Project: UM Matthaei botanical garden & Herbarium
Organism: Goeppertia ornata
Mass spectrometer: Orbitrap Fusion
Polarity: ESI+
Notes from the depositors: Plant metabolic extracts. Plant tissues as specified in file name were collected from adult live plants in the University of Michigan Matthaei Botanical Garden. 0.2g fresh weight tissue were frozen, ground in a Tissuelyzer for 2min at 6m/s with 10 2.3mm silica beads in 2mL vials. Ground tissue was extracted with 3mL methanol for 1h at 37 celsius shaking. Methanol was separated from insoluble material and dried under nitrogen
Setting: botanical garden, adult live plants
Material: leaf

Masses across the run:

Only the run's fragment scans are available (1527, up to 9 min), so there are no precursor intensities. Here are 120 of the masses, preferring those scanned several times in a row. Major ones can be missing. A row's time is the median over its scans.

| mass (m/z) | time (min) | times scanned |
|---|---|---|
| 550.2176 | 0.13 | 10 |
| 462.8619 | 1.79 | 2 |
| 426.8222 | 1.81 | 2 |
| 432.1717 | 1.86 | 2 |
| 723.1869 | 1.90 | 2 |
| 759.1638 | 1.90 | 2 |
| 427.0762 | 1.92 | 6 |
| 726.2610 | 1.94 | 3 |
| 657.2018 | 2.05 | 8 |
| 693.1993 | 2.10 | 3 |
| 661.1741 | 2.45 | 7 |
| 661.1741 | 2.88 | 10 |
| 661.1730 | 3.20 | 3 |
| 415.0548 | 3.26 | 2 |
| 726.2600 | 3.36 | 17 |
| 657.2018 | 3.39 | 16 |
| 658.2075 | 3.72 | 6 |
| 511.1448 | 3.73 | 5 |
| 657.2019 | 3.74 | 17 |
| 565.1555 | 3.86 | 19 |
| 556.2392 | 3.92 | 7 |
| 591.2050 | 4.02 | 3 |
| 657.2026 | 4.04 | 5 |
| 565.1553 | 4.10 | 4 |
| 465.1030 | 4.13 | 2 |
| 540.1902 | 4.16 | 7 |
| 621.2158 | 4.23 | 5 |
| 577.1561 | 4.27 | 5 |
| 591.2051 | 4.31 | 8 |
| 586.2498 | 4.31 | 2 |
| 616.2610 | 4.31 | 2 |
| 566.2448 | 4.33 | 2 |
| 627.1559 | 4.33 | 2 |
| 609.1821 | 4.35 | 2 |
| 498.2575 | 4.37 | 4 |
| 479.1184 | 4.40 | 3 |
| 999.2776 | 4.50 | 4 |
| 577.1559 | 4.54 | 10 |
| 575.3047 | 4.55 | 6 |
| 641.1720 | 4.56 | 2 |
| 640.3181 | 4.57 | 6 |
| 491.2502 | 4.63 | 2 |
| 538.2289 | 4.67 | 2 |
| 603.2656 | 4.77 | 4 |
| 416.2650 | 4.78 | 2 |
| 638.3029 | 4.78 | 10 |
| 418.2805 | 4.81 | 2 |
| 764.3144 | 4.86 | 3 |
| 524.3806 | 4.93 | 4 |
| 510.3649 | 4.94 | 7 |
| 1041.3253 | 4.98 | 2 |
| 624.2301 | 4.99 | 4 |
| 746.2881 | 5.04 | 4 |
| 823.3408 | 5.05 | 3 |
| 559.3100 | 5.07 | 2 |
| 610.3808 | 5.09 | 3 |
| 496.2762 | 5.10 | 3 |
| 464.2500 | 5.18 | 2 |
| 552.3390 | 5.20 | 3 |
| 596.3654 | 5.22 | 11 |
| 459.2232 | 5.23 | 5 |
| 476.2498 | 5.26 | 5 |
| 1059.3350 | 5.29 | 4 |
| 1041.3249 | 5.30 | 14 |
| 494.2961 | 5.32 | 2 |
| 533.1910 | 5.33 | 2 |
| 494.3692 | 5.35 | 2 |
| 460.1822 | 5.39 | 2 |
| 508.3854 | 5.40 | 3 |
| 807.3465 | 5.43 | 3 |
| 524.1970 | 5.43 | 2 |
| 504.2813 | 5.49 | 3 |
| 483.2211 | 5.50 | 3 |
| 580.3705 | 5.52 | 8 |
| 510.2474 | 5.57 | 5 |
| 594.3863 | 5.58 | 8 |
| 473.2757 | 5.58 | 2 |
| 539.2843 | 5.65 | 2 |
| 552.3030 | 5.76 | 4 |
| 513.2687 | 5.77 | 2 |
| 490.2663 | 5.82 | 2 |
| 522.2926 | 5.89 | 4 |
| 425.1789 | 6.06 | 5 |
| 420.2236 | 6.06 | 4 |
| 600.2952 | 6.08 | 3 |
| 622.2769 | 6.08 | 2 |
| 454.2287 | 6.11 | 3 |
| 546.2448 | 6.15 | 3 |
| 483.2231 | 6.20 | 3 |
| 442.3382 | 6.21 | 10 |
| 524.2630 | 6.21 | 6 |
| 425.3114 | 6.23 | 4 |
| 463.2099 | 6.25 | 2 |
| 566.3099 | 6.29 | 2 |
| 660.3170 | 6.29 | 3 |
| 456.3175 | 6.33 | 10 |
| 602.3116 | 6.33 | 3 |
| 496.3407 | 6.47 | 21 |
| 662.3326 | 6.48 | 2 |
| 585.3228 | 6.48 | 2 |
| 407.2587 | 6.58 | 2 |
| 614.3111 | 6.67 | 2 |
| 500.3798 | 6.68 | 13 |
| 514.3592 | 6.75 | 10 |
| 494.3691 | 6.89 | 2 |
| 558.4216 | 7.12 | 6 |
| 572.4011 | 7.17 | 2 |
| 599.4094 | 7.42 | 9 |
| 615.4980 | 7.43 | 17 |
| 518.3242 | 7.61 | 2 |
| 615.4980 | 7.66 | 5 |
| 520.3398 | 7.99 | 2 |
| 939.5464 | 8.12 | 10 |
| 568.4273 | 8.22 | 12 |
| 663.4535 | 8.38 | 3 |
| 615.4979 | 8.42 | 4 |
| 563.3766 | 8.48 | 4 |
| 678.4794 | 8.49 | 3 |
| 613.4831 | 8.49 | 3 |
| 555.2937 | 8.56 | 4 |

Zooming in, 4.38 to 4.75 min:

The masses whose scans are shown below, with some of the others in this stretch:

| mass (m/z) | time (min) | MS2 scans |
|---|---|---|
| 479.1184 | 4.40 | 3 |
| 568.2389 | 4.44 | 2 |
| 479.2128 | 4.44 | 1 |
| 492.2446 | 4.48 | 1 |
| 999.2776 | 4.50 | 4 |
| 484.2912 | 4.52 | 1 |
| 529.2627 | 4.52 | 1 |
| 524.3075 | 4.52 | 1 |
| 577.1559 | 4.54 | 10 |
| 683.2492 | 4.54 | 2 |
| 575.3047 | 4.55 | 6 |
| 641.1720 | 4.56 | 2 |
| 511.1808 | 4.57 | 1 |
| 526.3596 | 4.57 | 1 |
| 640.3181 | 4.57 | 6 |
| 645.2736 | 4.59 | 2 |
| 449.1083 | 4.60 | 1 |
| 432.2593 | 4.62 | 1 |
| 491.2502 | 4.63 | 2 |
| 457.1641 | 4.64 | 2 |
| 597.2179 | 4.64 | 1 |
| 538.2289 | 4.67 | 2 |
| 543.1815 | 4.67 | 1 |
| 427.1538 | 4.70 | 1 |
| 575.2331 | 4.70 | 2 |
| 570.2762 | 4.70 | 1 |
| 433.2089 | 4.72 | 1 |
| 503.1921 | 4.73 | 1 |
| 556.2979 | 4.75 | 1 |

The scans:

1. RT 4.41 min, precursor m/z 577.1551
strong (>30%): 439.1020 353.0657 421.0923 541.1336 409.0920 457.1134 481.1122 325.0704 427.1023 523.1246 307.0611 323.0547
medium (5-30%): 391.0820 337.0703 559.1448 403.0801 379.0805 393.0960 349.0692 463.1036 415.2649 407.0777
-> Ion formula C27H29O14+; adduct and structure open. Estimated probability 1.00.
Ranked candidates for C27H30O15 [M+H-H2O]+:
- Vicenin 2, O=c1cc(-c2ccc(O)cc2)oc2c(C3OC(CO)C(O)C(O)C3O)c(O)c(C3OC(CO)C(O)C(O)C3O)c(O)c12: 0.20
- O=c1c(-c2ccc(O)cc2)coc2c(C3OC(CO)C(O)C(O)C3O)c(O)c(C3OC(CO)C(O)C(O)C3O)c(O)c12: 0.06
- something else: 0.74
Annotated peaks:
- 307.0611 C18H11O5+
- 323.0547 C18H11O6+
- 325.0704 C18H13O6+
- 337.0703 C19H13O6+
- 353.0657 C19H13O7+
- 379.0805 C21H15O7+
- 409.0920 C22H17O8+
- 427.1023 C22H19O9+
- 439.1020 C23H19O9+
- 457.1134 C23H21O10+
- 463.1036 C25H19O9+
- 481.1122 C25H21O10+
- 523.1246 C27H23O11+ loss of 3 H2O
- 541.1336 C27H25O12+ loss of 2 H2O
- 559.1448 C27H27O13+ loss of H2O

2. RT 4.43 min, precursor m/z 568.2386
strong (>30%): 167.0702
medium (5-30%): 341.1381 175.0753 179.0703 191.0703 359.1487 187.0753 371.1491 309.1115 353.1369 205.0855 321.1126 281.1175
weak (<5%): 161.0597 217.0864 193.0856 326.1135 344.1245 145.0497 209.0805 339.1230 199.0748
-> Tentatively Scorzonoside, COc1cc(C2Oc3c(OC)cc(C=CCO)cc3C2CO)cc(OC)c1OC1OC(CO)C(O)C(O)C1O or a related isomer (C27H34O12, [M+NH4]+). Estimated probability 0.52.
Ranked candidates for C27H34O12 [M+NH4]+:
- Scorzonoside, COc1cc(C2Oc3c(OC)cc(C=CCO)cc3C2CO)cc(OC)c1OC1OC(CO)C(O)C(O)C1O: 0.13
- COc1cc(C2Oc3c(OC)cc(C=CCO)cc3C2COC2OC(CO)C(O)C(O)C2O)cc(OC)c1O: 0.04
- something else: 0.83
Annotated peaks:
- 161.0597 C10H9O2+
- 167.0702 C9H11O3+
- 175.0753 C11H11O2+
- 179.0703 C10H11O3+
- 187.0753 C12H11O2+
- 191.0703 C11H11O3+
- 205.0855 C12H13O3+
- 281.1175 C18H17O3+
- 341.1381 C20H21O5+
- 359.1487 C20H23O6+
- 371.1491 C21H23O6+

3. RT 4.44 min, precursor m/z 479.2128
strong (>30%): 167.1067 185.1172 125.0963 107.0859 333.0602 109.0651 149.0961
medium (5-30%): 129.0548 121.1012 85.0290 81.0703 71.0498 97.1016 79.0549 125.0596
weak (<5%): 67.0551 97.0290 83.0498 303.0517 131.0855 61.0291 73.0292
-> Likely formula C21H34O12 ([M+H]+, ion C21H35O12+). Estimated probability 0.82.
Annotated peaks:
- 67.0551 C5H7+
- 71.0498 C4H7O+
- 79.0549 C6H7+
- 81.0703 C6H9+
- 83.0498 C5H7O+
- 85.0290 C4H5O2+
- 97.0290 C5H5O2+
- 97.1016 C7H13+
- 107.0859 C8H11+
- 109.0651 C7H9O+
- 121.1012 C9H13+
- 125.0596 C7H9O2+
- 125.0963 C8H13O+
- 129.0548 C6H9O3+
- 149.0961 C10H13O+
- 167.1067 C10H15O2+
- 185.1172 C10H17O3+

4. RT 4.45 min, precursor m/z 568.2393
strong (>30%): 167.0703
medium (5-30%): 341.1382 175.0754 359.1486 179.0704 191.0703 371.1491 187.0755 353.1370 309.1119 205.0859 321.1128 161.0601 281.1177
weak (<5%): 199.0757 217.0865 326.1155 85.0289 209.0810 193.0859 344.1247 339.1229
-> Tentatively Scorzonoside, COc1cc(C2Oc3c(OC)cc(C=CCO)cc3C2CO)cc(OC)c1OC1OC(CO)C(O)C(O)C1O or a related isomer (C27H34O12, [M+NH4]+). Estimated probability 0.52.
Ranked candidates for C27H34O12 [M+NH4]+:
- Scorzonoside, COc1cc(C2Oc3c(OC)cc(C=CCO)cc3C2CO)cc(OC)c1OC1OC(CO)C(O)C(O)C1O: 0.13
- COc1cc(C2Oc3c(OC)cc(C=CCO)cc3C2COC2OC(CO)C(O)C(O)C2O)cc(OC)c1O: 0.04
- something else: 0.83
Annotated peaks:
- 161.0601 C10H9O2+
- 167.0703 C9H11O3+
- 175.0754 C11H11O2+
- 179.0704 C10H11O3+
- 187.0755 C12H11O2+
- 191.0703 C11H11O3+
- 205.0859 C12H13O3+
- 281.1177 C18H17O3+
- 309.1119 C19H17O4+
- 341.1382 C20H21O5+
- 359.1486 C20H23O6+
- 371.1491 C21H23O6+

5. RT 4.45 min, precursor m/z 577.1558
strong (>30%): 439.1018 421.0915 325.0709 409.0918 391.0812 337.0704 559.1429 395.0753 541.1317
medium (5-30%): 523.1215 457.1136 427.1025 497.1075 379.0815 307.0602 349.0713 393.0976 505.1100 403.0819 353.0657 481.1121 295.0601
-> Ion formula C27H29O14+; adduct and structure open. Estimated probability 1.00.
Ranked candidates for C27H30O15 [M+H-H2O]+:
- Vicenin 2, O=c1cc(-c2ccc(O)cc2)oc2c(C3OC(CO)C(O)C(O)C3O)c(O)c(C3OC(CO)C(O)C(O)C3O)c(O)c12: 0.20
- O=c1c(-c2ccc(O)cc2)coc2c(C3OC(CO)C(O)C(O)C3O)c(O)c(C3OC(CO)C(O)C(O)C3O)c(O)c12: 0.06
- something else: 0.74
Annotated peaks:
- 295.0601 C17H11O5+
- 307.0602 C18H11O5+
- 325.0709 C18H13O6+
- 337.0704 C19H13O6+
- 349.0713 C20H13O6+
- 353.0657 C19H13O7+
- 379.0815 C21H15O7+
- 393.0976 C22H17O7+
- 395.0753 C21H15O8+
- 409.0918 C22H17O8+
- 427.1025 C22H19O9+
- 439.1018 C23H19O9+
- 457.1136 C23H21O10+
- 481.1121 C25H21O10+
- 497.1075 C25H21O11+

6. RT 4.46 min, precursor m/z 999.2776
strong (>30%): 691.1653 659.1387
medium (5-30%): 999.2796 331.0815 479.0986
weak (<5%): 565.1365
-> Tentative composition C45H52NaO24+. Another ion of the same compound would help confirm this. Estimated probability 0.61.
Annotated peaks:
- 331.0815 C17H15O7+
- 479.0986 C25H19O10+
- 999.2796 C45H52NaO24+ precursor

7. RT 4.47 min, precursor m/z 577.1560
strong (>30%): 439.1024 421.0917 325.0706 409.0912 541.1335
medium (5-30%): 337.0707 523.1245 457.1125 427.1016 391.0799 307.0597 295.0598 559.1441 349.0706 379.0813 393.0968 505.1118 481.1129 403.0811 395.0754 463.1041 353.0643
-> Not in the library, but it fragments like 5,7-dihydroxy-3-(4-hydroxyphenyl)-6,8-bis[3,4,5-trihydroxy-6-(hydroxymethyl)oxan-2-yl]chromen-4-one (O=c1c(-c2ccc(O)cc2)coc2c(C3OC(CO)C(O)C(O)C3O)c(O)c(C3OC(CO)C(O)C(O)C3O)c(O)c12) offset by -18.0106 = -H2O. Ion formula C27H29O14+. Treat the relationship as a lead only.
Annotated peaks:
- 295.0598 C17H11O5+
- 307.0597 C18H11O5+
- 325.0706 C18H13O6+
- 337.0707 C19H13O6+
- 349.0706 C20H13O6+
- 379.0813 C21H15O7+
- 409.0912 C22H17O8+
- 427.1016 C22H19O9+
- 439.1024 C23H19O9+
- 457.1125 C23H21O10+
- 463.1041 C25H19O9+
- 481.1129 C25H21O10+
- 523.1245 C27H23O11+ loss of 3 H2O
- 541.1335 C27H25O12+ loss of 2 H2O
- 559.1441 C27H27O13+ loss of H2O

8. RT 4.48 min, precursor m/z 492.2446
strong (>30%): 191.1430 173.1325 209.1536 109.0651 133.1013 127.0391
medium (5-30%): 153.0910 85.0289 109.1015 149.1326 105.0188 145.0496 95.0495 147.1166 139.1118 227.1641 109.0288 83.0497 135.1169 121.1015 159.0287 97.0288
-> Likely formula C22H34O11 ([M+NH4]+, ion C22H38NO11+). Estimated probability 0.99.
Annotated peaks:
- 83.0497 C5H7O+
- 85.0289 C4H5O2+
- 95.0495 C6H7O+
- 97.0288 C5H5O2+
- 105.0188 C3H5O4+
- 109.0288 C6H5O2+
- 109.0651 C7H9O+
- 109.1015 C8H13+
- 121.1015 C9H13+
- 127.0391 C6H7O3+
- 133.1013 C10H13+
- 135.1169 C10H15+
- 139.1118 C9H15O+
- 145.0496 C6H9O4+
- 147.1166 C11H15+
- 149.1326 C11H17+
- 153.0910 C9H13O2+
- 159.0287 C6H7O5+
- 173.1325 C13H17+
- 191.1430 C13H19O+
- 209.1536 C13H21O2+
- 227.1641 C13H23O3+

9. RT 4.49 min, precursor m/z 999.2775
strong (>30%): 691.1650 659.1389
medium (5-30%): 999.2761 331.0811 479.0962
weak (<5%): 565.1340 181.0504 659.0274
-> Likely formula C45H52O24 ([M+Na]+, ion C45H52NaO24+). Another ion of the same compound would help confirm this. Estimated probability 0.71.
Annotated peaks:
- 331.0811 C17H15O7+
- 479.0962 C23H20NaO10+
- 999.2761 C45H52NaO24+ precursor

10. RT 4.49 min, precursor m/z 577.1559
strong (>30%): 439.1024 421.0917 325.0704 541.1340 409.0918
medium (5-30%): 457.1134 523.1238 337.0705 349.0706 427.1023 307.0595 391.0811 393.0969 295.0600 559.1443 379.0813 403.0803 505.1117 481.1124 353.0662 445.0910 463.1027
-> Level 3: related to the [M+H]+ ion of 5,7-dihydroxy-3-(4-hydroxyphenyl)-6,8-bis[3,4,5-trihydroxy-6-(hydroxymethyl)oxan-2-yl]chromen-4-one, O=c1c(-c2ccc(O)cc2)coc2c(C3OC(CO)C(O)C(O)C3O)c(O)c(C3OC(CO)C(O)C(O)C3O)c(O)c12, with -H2O (-18.0106 Da). That gives C27H29O14+. The link is tentative.
Annotated peaks:
- 295.0600 C17H11O5+
- 307.0595 C18H11O5+
- 325.0704 C18H13O6+
- 337.0705 C19H13O6+
- 349.0706 C20H13O6+
- 379.0813 C21H15O7+
- 409.0918 C22H17O8+
- 427.1023 C22H19O9+
- 439.1024 C23H19O9+
- 445.0910 C25H17O8+
- 457.1134 C23H21O10+
- 463.1027 C25H19O9+
- 481.1124 C25H21O10+
- 523.1238 C27H23O11+ loss of 3 H2O
- 541.1340 C27H25O12+ loss of 2 H2O
- 559.1443 C27H27O13+ loss of H2O

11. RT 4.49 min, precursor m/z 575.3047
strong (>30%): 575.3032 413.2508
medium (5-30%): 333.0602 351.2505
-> Likely formula C26H48O12 ([M+Na]+, ion C26H48NaO12+). Estimated probability 0.87.
Annotated peaks:
- 351.2505 C19H36NaO4+
- 413.2508 C20H38NaO7+
- 575.3032 C26H48NaO12+ precursor

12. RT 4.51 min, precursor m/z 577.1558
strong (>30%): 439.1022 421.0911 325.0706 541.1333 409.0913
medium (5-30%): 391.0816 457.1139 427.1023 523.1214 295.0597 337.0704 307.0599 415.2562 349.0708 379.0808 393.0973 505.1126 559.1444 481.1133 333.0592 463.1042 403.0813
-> Ion formula C27H29O14+; adduct and structure open. Estimated probability 1.00.
Annotated peaks:
- 295.0597 C17H11O5+
- 307.0599 C18H11O5+
- 325.0706 C18H13O6+
- 337.0704 C19H13O6+
- 349.0708 C20H13O6+
- 379.0808 C21H15O7+
- 393.0973 C22H17O7+
- 409.0913 C22H17O8+
- 427.1023 C22H19O9+
- 439.1022 C23H19O9+
- 457.1139 C23H21O10+
- 463.1042 C25H19O9+
- 481.1133 C25H21O10+
- 505.1126 C27H21O10+
- 541.1333 C27H25O12+ loss of 2 H2O
- 559.1444 C27H27O13+ loss of H2O

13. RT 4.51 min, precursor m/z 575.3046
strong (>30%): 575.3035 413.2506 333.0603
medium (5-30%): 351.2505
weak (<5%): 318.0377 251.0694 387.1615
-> Likely formula C26H48O12 ([M+Na]+, ion C26H48NaO12+). Estimated probability 0.87.
Annotated peaks:
- 351.2505 C19H36NaO4+
- 413.2506 C20H38NaO7+
- 575.3035 C26H48NaO12+ precursor

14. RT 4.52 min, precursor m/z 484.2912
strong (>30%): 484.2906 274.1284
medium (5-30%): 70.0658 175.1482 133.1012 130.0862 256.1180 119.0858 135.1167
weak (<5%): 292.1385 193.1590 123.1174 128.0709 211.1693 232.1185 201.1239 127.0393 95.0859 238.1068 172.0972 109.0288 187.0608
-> Tentative composition C25H42NO8+. Estimated probability 0.58.
Annotated peaks:
- 70.0658 C4H8N+
- 95.0859 C7H11+
- 109.0288 C6H5O2+
- 119.0858 C9H11+
- 123.1174 C9H15+
- 127.0393 C6H7O3+
- 128.0709 C6H10NO2+
- 130.0862 C6H12NO2+
- 133.1012 C10H13+
- 135.1167 C10H15+
- 172.0972 C8H14NO3+
- 175.1482 C13H19+
- 187.0608 C8H11O5+
- 193.1590 C13H21O+
- 211.1693 C13H23O2+
- 232.1185 C10H18NO5+
- 256.1180 C12H18NO5+
- 274.1284 C12H20NO6+
- 292.1385 C12H22NO7+
- 484.2906 C25H42NO8+ precursor

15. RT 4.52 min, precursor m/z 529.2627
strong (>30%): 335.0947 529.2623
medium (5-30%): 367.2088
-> Tentative composition C24H42NaO11+. Estimated probability 0.88.
Ranked candidates for C24H42O11 [M+Na]+:
- CC1=C(CCC(C)O)C(C)(C)CC(OC2OC(COC3OCC(O)C(O)C3O)C(O)C(O)C2O)C1: 0.19
- 4-Megastigmene-6a,9R-diol 9-[apiosyl-(1->6)-glucoside], CC1=CCCC(C)(C)C1(O)CCC(C)OC1OC(COC2OCC(O)(CO)C2O)C(O)C(O)C1O: 0.06
- something else: 0.75
Annotated peaks:
- 335.0947 C11H20NaO10+
- 367.2088 C18H32NaO6+
- 529.2623 C24H42NaO11+ precursor

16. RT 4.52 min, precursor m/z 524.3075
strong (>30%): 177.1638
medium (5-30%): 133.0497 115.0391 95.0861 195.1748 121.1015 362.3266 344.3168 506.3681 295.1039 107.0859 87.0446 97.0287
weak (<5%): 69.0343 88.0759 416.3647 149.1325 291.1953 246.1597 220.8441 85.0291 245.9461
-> C24H42O11, [M+NH4]+: C(=CC1C(C)CC(OC2OC(COC3OCC(O)(CO)C3O)C(O)C(O)C2O)CC1(C)C)C(C)O or an isomer (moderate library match).
Annotated peaks:
- 85.0291 C4H5O2+
- 87.0446 C4H7O2+
- 97.0287 C5H5O2+
- 115.0391 C5H7O3+
- 121.1015 C9H13+
- 133.0497 C5H9O4+
- 177.1638 C13H21+
- 195.1748 C13H23O+
- 295.1039 C11H19O9+

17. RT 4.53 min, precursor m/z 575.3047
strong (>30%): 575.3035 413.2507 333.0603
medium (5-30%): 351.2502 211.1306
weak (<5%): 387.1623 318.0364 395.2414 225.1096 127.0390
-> Likely formula C26H48O12 ([M+Na]+, ion C26H48NaO12+). Estimated probability 0.87.
Annotated peaks:
- 211.1306 C10H20NaO3+
- 351.2502 C19H36NaO4+
- 387.1623 C16H28NaO9+
- 413.2507 C20H38NaO7+
- 575.3035 C26H48NaO12+ precursor

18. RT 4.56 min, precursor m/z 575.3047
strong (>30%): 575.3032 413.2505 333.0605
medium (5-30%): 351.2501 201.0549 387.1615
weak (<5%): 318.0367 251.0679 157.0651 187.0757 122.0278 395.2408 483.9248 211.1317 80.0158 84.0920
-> Likely formula C26H48O12 ([M+Na]+, ion C26H48NaO12+). Estimated probability 0.87.
Annotated peaks:
- 157.0651 C11H9O+
- 187.0757 C12H11O2+
- 201.0549 C12H9O3+
- 351.2501 C19H36NaO4+
- 413.2505 C20H38NaO7+
- 575.3032 C26H48NaO12+ precursor

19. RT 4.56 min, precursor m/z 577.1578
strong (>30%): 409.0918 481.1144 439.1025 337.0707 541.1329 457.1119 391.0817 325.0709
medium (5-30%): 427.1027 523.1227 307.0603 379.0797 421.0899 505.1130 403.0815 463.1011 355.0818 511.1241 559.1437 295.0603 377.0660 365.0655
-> Ion formula C27H29O14+; adduct and structure open. Estimated probability 1.00.
Annotated peaks:
- 295.0603 C17H11O5+
- 307.0603 C18H11O5+
- 325.0709 C18H13O6+
- 337.0707 C19H13O6+
- 355.0818 C19H15O7+
- 365.0655 C20H13O7+
- 409.0918 C22H17O8+
- 427.1027 C22H19O9+
- 439.1025 C23H19O9+
- 481.1144 C25H21O10+
- 505.1130 C27H21O10+
- 511.1241 C26H23O11+
- 523.1227 C27H23O11+ loss of 3 H2O
- 541.1329 C27H25O12+ loss of 2 H2O
- 559.1437 C27H27O13+ loss of H2O

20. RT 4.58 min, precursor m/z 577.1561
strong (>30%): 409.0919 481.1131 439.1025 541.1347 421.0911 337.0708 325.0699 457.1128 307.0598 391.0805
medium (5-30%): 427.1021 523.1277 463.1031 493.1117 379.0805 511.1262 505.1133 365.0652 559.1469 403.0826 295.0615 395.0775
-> Ion formula C27H29O14+; adduct and structure open. Estimated probability 1.00.
Annotated peaks:
- 295.0615 C17H11O5+
- 307.0598 C18H11O5+
- 337.0708 C19H13O6+
- 365.0652 C20H13O7+
- 379.0805 C21H15O7+
- 395.0775 C21H15O8+
- 409.0919 C22H17O8+
- 427.1021 C22H19O9+
- 439.1025 C23H19O9+
- 457.1128 C23H21O10+
- 463.1031 C25H19O9+
- 481.1131 C25H21O10+
- 505.1133 C27H21O10+
- 511.1262 C26H23O11+
- 541.1347 C27H25O12+ loss of 2 H2O
- 559.1469 C27H27O13+ loss of H2O

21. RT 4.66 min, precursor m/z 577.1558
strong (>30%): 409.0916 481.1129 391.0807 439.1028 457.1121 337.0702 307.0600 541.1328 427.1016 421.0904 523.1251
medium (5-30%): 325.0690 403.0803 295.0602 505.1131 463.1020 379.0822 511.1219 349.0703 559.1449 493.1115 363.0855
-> Ion formula C27H29O14+; adduct and structure open. Estimated probability 1.00.
Annotated peaks:
- 295.0602 C17H11O5+
- 307.0600 C18H11O5+
- 337.0702 C19H13O6+
- 349.0703 C20H13O6+
- 379.0822 C21H15O7+
- 409.0916 C22H17O8+
- 427.1016 C22H19O9+
- 439.1028 C23H19O9+
- 457.1121 C23H21O10+
- 463.1020 C25H19O9+
- 481.1129 C25H21O10+
- 505.1131 C27H21O10+
- 523.1251 C27H23O11+ loss of 3 H2O
- 559.1449 C27H27O13+ loss of H2O

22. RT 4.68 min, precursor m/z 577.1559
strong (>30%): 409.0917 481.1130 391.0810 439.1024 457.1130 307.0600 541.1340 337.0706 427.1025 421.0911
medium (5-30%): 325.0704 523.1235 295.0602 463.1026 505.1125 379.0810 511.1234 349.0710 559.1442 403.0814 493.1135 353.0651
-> Ion formula C27H29O14+; adduct and structure open. Estimated probability 1.00.
Ranked candidates for C27H30O15 [M+H-H2O]+:
- Vicenin 2, O=c1cc(-c2ccc(O)cc2)oc2c(C3OC(CO)C(O)C(O)C3O)c(O)c(C3OC(CO)C(O)C(O)C3O)c(O)c12: 0.20
- O=c1c(-c2ccc(O)cc2)coc2c(C3OC(CO)C(O)C(O)C3O)c(O)c(C3OC(CO)C(O)C(O)C3O)c(O)c12: 0.06
- something else: 0.74
Annotated peaks:
- 295.0602 C17H11O5+
- 307.0600 C18H11O5+
- 325.0704 C18H13O6+
- 337.0706 C19H13O6+
- 349.0710 C20H13O6+
- 353.0651 C19H13O7+
- 379.0810 C21H15O7+
- 409.0917 C22H17O8+
- 427.1025 C22H19O9+
- 439.1024 C23H19O9+
- 457.1130 C23H21O10+
- 463.1026 C25H19O9+
- 481.1130 C25H21O10+
- 493.1135 C26H21O10+
- 505.1125 C27H21O10+
- 511.1234 C26H23O11+
- 523.1235 C27H23O11+ loss of 3 H2O
- 541.1340 C27H25O12+ loss of 2 H2O
- 559.1442 C27H27O13+ loss of H2O

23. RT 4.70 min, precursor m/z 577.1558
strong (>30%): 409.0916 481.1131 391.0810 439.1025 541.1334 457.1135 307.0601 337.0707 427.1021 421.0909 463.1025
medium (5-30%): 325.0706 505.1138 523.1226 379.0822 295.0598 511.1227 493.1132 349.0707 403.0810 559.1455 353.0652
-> Ion formula C27H29O14+; adduct and structure open. Estimated probability 1.00.
Annotated peaks:
- 295.0598 C17H11O5+
- 307.0601 C18H11O5+
- 325.0706 C18H13O6+
- 337.0707 C19H13O6+
- 349.0707 C20H13O6+
- 353.0652 C19H13O7+
- 379.0822 C21H15O7+
- 409.0916 C22H17O8+
- 427.1021 C22H19O9+
- 439.1025 C23H19O9+
- 457.1135 C23H21O10+
- 463.1025 C25H19O9+
- 481.1131 C25H21O10+
- 493.1132 C26H21O10+
- 505.1138 C27H21O10+
- 511.1227 C26H23O11+
- 523.1226 C27H23O11+ loss of 3 H2O
- 541.1334 C27H25O12+ loss of 2 H2O
- 559.1455 C27H27O13+ loss of H2O

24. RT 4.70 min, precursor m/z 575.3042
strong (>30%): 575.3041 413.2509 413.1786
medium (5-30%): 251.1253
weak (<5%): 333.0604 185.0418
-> Likely formula C26H48O12 ([M+Na]+, ion C26H48NaO12+). Estimated probability 0.97.
Annotated peaks:
- 251.1253 C12H20NaO4+
- 413.1786 C18H30NaO9+
- 413.2509 C20H38NaO7+
- 575.3041 C26H48NaO12+ precursor

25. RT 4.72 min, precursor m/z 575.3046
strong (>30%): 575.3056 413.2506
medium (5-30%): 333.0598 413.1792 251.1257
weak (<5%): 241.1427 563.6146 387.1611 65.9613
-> Likely formula C26H48O12 ([M+Na]+, ion C26H48NaO12+). Estimated probability 0.97.
Annotated peaks:
- 251.1257 C12H20NaO4+
- 413.1792 C18H30NaO9+
- 413.2506 C20H38NaO7+
- 575.3056 C26H48NaO12+ precursor

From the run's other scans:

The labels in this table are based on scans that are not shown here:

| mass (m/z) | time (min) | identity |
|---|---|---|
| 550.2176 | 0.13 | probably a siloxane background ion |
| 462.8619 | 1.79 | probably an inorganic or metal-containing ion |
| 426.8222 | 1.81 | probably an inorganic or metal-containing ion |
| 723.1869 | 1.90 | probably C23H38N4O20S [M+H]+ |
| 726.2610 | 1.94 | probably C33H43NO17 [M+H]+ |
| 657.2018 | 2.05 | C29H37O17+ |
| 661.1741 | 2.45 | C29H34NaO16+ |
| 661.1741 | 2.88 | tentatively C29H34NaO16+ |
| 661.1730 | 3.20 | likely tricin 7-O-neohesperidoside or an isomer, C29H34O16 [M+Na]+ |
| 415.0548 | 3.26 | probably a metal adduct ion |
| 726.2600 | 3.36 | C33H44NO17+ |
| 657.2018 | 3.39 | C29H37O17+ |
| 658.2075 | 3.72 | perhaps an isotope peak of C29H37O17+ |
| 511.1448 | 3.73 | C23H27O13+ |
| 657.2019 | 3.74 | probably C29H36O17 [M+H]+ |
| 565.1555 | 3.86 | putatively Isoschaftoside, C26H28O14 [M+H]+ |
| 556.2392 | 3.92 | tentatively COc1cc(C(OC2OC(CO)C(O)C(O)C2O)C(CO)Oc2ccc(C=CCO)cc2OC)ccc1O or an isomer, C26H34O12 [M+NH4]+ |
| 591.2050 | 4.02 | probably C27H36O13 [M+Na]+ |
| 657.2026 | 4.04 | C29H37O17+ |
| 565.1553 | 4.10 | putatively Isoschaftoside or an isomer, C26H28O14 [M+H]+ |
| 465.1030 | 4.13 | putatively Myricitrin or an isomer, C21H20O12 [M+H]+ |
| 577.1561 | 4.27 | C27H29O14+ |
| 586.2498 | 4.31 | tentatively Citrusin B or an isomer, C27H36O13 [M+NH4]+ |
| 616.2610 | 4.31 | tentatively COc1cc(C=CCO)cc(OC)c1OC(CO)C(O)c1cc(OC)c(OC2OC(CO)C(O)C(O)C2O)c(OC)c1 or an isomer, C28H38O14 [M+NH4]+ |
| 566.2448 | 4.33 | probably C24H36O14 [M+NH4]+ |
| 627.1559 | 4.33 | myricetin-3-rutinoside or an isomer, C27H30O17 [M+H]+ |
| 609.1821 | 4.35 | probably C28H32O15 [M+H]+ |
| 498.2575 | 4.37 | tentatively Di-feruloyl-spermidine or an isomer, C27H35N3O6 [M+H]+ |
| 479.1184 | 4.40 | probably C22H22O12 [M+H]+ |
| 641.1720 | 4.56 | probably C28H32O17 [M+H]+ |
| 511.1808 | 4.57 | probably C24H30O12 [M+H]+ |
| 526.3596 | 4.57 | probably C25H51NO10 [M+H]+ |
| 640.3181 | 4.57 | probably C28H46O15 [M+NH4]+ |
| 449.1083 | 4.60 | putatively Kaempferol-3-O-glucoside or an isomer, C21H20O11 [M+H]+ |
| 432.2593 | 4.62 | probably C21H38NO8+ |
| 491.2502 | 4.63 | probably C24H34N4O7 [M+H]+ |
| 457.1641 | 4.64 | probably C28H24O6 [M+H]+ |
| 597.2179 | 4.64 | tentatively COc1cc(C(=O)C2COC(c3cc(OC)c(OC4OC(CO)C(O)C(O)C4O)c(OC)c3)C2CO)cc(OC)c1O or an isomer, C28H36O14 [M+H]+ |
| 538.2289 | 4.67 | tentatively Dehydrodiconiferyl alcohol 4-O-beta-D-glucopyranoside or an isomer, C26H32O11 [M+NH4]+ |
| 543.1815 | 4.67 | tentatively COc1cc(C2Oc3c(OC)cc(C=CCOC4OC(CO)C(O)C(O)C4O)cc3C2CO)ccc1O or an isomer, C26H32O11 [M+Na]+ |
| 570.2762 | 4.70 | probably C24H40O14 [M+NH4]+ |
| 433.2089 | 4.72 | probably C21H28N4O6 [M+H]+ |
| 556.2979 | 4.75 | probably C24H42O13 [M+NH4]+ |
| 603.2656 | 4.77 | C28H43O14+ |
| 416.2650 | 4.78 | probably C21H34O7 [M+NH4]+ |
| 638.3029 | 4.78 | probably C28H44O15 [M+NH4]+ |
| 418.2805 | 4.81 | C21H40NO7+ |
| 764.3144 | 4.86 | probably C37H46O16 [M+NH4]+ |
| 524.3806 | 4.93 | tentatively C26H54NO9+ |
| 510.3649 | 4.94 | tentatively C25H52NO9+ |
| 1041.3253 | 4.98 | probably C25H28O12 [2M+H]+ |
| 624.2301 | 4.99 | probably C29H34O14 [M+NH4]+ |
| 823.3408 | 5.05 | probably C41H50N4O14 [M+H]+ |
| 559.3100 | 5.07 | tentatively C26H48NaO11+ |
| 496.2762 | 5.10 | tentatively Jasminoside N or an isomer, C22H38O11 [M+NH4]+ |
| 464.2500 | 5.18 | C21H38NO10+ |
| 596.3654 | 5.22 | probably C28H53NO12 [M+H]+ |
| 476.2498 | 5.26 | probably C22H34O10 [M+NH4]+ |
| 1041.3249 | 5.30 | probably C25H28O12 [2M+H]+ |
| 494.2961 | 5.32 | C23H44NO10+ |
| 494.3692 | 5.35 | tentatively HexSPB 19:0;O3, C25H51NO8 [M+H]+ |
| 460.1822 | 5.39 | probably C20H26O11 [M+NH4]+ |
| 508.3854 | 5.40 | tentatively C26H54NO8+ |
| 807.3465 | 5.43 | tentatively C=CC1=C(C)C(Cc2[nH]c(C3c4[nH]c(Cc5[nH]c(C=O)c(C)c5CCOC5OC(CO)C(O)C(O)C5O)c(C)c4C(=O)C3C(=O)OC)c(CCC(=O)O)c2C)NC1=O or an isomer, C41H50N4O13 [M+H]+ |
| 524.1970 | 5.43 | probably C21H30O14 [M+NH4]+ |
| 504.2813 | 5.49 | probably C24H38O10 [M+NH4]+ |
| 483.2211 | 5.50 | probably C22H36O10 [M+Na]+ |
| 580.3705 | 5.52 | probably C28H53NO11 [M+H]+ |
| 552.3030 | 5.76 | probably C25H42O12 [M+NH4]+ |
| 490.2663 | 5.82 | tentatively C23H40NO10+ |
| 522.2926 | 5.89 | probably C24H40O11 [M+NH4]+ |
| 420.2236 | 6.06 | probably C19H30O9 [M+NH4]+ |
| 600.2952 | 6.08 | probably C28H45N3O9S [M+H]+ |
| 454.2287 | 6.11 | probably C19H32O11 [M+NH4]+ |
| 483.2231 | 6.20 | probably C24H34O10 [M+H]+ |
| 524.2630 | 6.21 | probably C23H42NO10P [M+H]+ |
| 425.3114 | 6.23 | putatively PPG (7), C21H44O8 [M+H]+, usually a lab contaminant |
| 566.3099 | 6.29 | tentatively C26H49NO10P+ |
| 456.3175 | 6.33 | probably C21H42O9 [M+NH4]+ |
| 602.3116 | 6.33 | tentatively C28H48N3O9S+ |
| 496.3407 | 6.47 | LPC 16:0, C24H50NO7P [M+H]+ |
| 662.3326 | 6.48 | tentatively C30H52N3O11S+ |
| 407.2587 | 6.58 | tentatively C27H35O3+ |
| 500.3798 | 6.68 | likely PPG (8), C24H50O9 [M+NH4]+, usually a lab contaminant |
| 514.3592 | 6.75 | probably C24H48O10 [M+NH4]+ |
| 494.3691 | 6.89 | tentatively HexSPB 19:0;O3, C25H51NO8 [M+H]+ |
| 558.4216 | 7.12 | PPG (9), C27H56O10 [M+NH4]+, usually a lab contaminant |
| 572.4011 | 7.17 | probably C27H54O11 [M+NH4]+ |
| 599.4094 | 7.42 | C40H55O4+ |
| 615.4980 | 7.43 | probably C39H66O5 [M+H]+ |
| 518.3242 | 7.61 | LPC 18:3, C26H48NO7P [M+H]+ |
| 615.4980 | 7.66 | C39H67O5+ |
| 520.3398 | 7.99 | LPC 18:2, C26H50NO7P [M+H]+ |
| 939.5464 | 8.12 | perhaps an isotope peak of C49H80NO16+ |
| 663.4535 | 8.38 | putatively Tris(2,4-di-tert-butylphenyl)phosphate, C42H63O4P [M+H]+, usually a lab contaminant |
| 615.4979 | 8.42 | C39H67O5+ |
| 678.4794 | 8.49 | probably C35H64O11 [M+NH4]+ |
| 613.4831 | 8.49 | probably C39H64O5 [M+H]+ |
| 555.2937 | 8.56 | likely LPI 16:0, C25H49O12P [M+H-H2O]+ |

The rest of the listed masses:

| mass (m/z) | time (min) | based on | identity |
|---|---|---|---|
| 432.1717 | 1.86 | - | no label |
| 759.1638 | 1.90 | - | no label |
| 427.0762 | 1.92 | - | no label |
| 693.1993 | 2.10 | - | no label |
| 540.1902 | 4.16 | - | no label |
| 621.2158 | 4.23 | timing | probably [M+Na]+ of the molecule that gives 616.2610 (C28H38O14) |
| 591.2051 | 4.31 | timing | probably [M+Na]+ of the molecule that gives 586.2498 (tentatively Citrusin B or an isomer) |
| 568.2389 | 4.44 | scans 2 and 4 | tentatively Scorzonoside or an isomer, C27H34O12 [M+NH4]+ |
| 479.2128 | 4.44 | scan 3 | probably C21H34O12 [M+H]+ |
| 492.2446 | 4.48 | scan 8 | probably C22H34O11 [M+NH4]+ |
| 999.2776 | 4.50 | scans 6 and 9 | probably C45H52O24 [M+Na]+ |
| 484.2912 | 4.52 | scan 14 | tentatively C25H42NO8+ |
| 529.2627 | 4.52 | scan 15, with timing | probably [M+Na]+ of the molecule that gives 524.3075 (C24H42O11) |
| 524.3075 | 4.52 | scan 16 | tentatively CC(O)C=CC1C(C)CC(OC2OC(COC3OCC(O)(CO)C3O)C(O)C(O)C2O)CC1(C)C or an isomer, C24H42O11 [M+NH4]+ |
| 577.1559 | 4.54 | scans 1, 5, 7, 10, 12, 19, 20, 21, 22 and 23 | C27H29O14+ |
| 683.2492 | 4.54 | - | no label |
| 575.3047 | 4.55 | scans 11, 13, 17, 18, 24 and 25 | probably C26H48O12 [M+Na]+ |
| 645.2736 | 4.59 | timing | probably [M+Na]+ of the molecule that gives 640.3181 (C28H46O15) |
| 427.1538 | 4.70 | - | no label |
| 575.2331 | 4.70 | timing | probably [M+Na]+ of the molecule that gives 570.2762 (C24H40O14) |
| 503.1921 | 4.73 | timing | probably [M+H-H2O]+ of the molecule that gives 538.2289 (C26H32O11) |
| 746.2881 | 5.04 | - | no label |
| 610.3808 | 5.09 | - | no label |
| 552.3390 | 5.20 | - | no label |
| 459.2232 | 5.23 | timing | probably [M+H]+ of the molecule that gives 476.2498 (C22H34O10) |
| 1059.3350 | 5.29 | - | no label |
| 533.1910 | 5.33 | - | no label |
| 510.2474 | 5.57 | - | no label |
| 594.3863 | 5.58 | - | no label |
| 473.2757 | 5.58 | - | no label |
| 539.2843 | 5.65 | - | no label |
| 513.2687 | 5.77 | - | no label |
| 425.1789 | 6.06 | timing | probably [M+Na]+ of the molecule that gives 420.2236 (C19H30O9) |
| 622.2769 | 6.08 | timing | probably [M+Na]+ of the molecule that gives 600.2952 (C28H45N3O9S) |
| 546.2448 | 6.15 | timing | probably [M+Na]+ of the molecule that gives 524.2630 (C23H42NO10P) |
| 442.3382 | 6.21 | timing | probably [M+NH4]+ of the molecule that gives 425.3114 (putatively PPG (7)), usually a lab contaminant |
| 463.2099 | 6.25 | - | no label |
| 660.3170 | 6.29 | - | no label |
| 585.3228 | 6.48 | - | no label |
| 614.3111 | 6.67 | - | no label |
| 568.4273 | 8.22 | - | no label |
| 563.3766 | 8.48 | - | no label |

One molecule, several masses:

- At 4.31 min, 2 masses probably come from one molecule, tentatively Citrusin B or an isomer (C27H36O13): 586.2498 [M+NH4]+ and 591.2051 [M+Na]+.
- At 4.31 min, 2 masses probably come from one molecule, tentatively COc1cc(C=CCO)cc(OC)c1OC(CO)C(O)c1cc(OC)c(OC2OC(CO)C(O)C(O)C2O)c(OC)c1 or an isomer (C28H38O14): 616.2610 [M+NH4]+ and 621.2158 [M+Na]+.
- At 4.52 min, 2 masses probably come from one molecule, tentatively CC(O)C=CC1C(C)CC(OC2OC(COC3OCC(O)(CO)C3O)C(O)C(O)C2O)CC1(C)C or an isomer (C24H42O11): 524.3075 [M+NH4]+ and 529.2627 [M+Na]+.
- At 4.57 min, 2 masses probably come from one molecule, C28H46O15: 640.3181 [M+NH4]+ and 645.2736 [M+Na]+.
- At 4.67 min, 2 masses probably come from one molecule, tentatively Dehydrodiconiferyl alcohol 4-O-beta-D-glucopyranoside or an isomer (C26H32O11): 538.2289 [M+NH4]+ and 503.1921 [M+H-H2O]+.
- At 4.70 min, 2 masses probably come from one molecule, C24H40O14: 570.2762 [M+NH4]+ and 575.2331 [M+Na]+.
- At 5.26 min, 2 masses probably come from one molecule, C22H34O10: 476.2498 [M+NH4]+ and 459.2232 [M+H]+.
- At 6.06 min, 2 masses probably come from one molecule, C19H30O9: 420.2236 [M+NH4]+ and 425.1789 [M+Na]+.
- At 6.08 min, 2 masses probably come from one molecule, C28H45N3O9S: 600.2952 [M+H]+ and 622.2769 [M+Na]+.
- At 6.21 min, 2 masses probably come from one molecule, C23H42NO10P: 524.2630 [M+H]+ and 546.2448 [M+Na]+.
- At 6.23 min, 2 masses probably come from one molecule, putatively PPG (7) (C21H44O8), usually a lab contaminant: 425.3114 [M+H]+ and 442.3382 [M+NH4]+.